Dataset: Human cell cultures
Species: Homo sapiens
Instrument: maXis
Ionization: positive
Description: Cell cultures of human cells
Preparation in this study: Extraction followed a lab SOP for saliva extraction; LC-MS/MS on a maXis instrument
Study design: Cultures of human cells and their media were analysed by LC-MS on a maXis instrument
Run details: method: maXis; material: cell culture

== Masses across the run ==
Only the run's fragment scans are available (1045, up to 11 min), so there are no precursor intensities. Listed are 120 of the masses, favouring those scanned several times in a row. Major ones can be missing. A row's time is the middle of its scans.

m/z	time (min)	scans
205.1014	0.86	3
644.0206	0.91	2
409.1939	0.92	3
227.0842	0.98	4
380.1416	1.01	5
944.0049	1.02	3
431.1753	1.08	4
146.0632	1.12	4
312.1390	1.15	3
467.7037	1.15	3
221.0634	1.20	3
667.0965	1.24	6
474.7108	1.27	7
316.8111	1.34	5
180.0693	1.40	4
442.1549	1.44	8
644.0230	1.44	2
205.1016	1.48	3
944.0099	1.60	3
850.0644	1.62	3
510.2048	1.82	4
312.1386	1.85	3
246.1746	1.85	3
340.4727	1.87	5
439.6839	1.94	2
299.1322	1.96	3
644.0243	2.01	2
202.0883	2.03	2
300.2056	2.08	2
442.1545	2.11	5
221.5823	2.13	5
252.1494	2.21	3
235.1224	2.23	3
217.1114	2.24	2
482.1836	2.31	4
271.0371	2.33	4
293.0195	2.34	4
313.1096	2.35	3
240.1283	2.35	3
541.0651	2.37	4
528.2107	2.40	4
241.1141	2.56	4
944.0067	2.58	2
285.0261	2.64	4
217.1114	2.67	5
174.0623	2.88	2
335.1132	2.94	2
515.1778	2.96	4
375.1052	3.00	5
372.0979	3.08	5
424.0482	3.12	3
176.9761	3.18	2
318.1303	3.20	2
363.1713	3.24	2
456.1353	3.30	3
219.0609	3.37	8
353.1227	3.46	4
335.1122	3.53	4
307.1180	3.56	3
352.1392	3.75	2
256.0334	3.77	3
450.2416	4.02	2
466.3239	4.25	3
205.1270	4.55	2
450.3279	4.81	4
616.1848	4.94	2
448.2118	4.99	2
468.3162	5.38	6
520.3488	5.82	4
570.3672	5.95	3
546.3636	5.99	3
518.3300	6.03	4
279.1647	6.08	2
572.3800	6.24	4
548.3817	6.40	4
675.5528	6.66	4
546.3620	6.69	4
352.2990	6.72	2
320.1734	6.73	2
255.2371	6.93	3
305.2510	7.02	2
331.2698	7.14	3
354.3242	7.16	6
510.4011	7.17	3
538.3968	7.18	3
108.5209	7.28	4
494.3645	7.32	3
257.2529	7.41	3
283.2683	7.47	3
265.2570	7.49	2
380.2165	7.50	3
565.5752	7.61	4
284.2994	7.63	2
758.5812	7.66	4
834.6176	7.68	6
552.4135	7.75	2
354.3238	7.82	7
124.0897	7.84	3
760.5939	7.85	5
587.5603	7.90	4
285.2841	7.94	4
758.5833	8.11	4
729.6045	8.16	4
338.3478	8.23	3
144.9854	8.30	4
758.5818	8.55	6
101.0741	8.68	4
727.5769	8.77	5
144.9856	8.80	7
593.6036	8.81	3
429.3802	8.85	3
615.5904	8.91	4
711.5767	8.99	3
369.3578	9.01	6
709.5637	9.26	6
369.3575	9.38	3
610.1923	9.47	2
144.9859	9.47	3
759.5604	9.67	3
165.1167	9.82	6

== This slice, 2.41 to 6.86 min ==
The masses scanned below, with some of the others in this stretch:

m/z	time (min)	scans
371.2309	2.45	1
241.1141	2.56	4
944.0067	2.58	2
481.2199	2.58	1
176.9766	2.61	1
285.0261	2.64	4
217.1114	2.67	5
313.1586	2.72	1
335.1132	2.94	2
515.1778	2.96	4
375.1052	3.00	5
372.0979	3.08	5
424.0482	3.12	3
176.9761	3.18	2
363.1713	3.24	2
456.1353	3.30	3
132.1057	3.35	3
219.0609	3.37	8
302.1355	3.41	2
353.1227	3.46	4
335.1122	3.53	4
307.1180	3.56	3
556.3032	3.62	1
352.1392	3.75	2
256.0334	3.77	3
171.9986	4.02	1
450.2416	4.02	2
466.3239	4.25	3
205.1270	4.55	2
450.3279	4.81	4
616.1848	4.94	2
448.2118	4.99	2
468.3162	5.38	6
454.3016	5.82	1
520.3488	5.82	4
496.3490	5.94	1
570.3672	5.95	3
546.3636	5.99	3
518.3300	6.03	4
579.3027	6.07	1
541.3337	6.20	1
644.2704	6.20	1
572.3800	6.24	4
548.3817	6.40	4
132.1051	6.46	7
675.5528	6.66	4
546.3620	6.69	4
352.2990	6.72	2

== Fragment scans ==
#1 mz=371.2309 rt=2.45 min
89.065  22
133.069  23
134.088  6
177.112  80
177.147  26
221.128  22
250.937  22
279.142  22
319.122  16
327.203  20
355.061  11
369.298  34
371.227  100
The ion is C16H35O9+. A better scan would help confirm this.

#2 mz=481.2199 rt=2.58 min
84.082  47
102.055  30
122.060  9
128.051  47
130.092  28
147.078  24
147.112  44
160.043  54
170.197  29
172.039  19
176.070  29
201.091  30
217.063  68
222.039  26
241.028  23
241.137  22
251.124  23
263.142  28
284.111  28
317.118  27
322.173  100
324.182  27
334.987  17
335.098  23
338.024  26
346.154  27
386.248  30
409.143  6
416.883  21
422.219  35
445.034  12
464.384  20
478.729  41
Small ions: 147.112 C6H15N2O2+, 128.051 C9H6N+, 102.055 C4H8NO2+, 84.082 C5H10N+. Commonly read as 84.082 (lysine or pipecolate immonium), though other structures fit.

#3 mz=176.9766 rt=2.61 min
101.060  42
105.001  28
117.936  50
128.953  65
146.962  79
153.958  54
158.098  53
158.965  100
Likely inorganic or metal-containing ion. Confidence 0.80.

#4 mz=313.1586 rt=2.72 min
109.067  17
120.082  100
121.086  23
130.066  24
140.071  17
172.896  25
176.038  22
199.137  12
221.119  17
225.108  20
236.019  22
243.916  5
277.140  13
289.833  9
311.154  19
Small ions: 109.067 C7H9O+. Formula candidates: C15H25N2O3S+, score 0.11.

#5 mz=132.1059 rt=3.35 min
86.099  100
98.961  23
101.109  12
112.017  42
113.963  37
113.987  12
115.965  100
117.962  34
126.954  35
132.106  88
Mass differences fit CH2O2 to 86.099.

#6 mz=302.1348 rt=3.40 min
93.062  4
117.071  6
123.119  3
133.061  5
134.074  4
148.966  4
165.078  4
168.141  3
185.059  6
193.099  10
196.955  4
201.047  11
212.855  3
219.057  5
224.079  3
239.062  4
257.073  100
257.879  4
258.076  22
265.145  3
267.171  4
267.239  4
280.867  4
Formula candidates: C17H21NO2P+, score 0.09.

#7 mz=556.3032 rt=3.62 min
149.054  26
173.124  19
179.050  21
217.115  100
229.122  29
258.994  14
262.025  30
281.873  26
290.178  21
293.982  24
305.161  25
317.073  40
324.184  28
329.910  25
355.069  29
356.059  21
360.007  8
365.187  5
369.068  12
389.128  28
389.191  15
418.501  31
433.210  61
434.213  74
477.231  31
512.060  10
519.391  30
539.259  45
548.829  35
The ion is C24H46NO13+. A better scan would help confirm this.

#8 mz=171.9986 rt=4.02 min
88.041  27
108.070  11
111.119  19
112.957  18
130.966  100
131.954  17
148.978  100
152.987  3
Likely inorganic or metal-containing ion. A better scan would help confirm this. Confidence 0.76.

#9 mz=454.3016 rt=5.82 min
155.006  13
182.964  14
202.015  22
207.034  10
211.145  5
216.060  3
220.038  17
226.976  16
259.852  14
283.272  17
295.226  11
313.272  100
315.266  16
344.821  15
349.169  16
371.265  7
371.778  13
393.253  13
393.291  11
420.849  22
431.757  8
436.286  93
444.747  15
A weak lead: LPE 16:0, C21H44NO7P, [M+H]+. A better scan would help confirm this. Confidence 0.52.
Peaks: 211.145 = C9H24O3P+ | 295.226 = C18H31O3+ | 313.272 = C19H37O3+ | 436.286 = C21H43NO6P+ loss of H2O

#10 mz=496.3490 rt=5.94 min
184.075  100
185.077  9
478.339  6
Tentative composition C24H51NO7P+. A better scan would help confirm this. Confidence 0.85.

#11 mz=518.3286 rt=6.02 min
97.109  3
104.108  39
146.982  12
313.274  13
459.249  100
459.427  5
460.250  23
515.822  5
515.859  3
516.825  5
Lipid LPC 16:0 (C24H50NO7P, [M+Na]+); chains and positions are not fixed. Confidence 0.92.
Peaks: 104.108 = C5H14NO+ | 146.982 = C2H5NaO4P+ | 313.274 = C19H37O3+ | 459.249 = C21H41NaO7P+ loss of C3H9N

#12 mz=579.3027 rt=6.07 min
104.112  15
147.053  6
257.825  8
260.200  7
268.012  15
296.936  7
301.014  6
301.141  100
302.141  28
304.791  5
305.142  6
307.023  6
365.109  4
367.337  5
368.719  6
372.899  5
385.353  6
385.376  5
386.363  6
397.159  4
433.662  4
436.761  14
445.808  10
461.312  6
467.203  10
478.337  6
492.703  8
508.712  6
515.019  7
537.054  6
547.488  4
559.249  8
Tentative composition C32H44NaO8+. A better scan would help confirm this. Confidence 0.70.
Peaks: 305.142 = C17H21O5+ | 461.312 = C31H41O3+ | 467.203 = C25H32NaO7+
Candidates for C16H22O4 [2M+Na]+, with the chance of each: Dibutyl phthalate, CCCCOC(=O)c1ccccc1C(=O)OCCCC, p=28% | Diisobutyl phthalate, CC(C)COC(=O)c1ccccc1C(=O)OCC(C)C, p=9% | none of these, p=63%

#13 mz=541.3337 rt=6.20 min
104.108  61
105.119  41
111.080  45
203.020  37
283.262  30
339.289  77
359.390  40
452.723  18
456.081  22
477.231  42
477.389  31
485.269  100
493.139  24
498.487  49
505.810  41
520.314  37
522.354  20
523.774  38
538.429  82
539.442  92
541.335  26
Mass differences fit C4H8 to 485.269. Small ions: 104.108 C5H14NO+. Commonly read as 104.108 (choline), though other structures fit.

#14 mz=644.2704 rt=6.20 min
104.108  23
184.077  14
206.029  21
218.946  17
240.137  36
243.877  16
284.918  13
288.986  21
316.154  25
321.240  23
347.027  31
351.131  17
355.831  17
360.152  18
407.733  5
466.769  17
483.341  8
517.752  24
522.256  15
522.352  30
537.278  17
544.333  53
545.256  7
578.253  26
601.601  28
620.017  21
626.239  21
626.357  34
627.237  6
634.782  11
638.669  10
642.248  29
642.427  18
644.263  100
Mass differences fit NH3 to 627.237. Small ions: 104.108 C5H14NO+. Commonly read as 104.108 (choline), though other structures fit.

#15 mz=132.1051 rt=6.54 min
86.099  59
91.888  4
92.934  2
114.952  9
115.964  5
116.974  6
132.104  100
Mass differences fit CH2O2 to 86.099. Small ions: 86.099 C5H12N+. Commonly read as 86.099 (leucine or isoleucine immonium), though other structures fit.

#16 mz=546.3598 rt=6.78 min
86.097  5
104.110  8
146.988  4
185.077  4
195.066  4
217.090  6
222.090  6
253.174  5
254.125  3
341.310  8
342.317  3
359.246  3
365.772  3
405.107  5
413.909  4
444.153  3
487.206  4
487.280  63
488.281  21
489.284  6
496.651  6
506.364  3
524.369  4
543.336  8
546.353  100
Probably LPC 18:0, C26H54NO7P, as [M+Na]+. Confidence 0.87.
Peaks: 86.097 = C5H12N+ | 195.066 = C10H11O4+ | 487.280 = C23H45NaO7P+ loss of C3H9N | 546.353 = C26H54NNaO7P+ (precursor)

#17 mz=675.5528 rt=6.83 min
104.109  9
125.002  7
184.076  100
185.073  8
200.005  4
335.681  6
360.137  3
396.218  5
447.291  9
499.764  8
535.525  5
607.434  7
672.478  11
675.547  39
Likely formula C37H75N2O6P ([M+H]+, ion C37H76N2O6P+). Confidence 0.93.
Peaks: 104.109 = C5H14NO+ | 447.291 = C23H44O6P+ | 535.525 = C34H67N2O2+ | 675.547 = C37H76N2O6P+ (precursor)

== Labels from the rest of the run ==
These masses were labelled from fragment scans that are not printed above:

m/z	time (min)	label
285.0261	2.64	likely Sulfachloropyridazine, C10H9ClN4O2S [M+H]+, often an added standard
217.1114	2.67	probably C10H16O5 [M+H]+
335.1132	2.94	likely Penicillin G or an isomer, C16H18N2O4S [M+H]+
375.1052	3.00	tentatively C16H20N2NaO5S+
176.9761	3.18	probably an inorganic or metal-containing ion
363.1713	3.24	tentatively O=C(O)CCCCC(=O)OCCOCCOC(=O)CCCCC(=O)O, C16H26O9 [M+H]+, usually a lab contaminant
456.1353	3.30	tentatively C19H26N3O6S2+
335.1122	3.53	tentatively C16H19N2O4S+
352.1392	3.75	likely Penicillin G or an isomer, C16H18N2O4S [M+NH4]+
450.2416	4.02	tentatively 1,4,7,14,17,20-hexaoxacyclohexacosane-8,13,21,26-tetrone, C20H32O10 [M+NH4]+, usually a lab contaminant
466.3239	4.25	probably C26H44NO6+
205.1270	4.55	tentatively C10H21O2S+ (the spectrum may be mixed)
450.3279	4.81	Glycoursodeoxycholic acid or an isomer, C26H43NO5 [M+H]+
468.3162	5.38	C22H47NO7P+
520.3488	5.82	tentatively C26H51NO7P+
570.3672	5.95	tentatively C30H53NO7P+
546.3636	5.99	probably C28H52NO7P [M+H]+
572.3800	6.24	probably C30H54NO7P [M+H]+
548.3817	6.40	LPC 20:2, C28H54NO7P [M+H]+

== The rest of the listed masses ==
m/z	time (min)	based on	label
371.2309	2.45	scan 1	probably C16H35O9+
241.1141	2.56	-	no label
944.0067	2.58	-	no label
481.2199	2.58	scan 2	no label
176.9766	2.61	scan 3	probably an inorganic or metal-containing ion
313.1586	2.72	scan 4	no label
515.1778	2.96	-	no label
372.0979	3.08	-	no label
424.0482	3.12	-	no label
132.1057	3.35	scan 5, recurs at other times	no label (perhaps background, or a peak's tail)
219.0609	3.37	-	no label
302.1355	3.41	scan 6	no label
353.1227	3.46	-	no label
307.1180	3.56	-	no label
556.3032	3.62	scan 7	probably C24H46NO13+
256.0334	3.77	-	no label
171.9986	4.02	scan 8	probably an inorganic or metal-containing ion
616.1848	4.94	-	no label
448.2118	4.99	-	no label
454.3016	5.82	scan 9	tentatively LPE 16:0, C21H44NO7P [M+H]+
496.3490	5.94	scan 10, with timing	probably [M+H]+ of the molecule that gives 518.3300 (LPC 16:0)
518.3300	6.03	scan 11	LPC 16:0, C24H50NO7P [M+Na]+
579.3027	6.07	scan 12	tentatively C32H44NaO8+
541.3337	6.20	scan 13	no label
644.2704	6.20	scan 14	no label
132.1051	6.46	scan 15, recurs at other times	no label (perhaps background, or a peak's tail)
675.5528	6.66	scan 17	probably C37H75N2O6P [M+H]+
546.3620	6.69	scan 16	likely LPC 18:0, C26H54NO7P [M+Na]+
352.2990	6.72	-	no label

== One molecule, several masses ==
- At 6.03 min, 2 masses probably come from one molecule, LPC 16:0 (C24H50NO7P): 518.3300 [M+Na]+ and 496.3490 [M+H]+.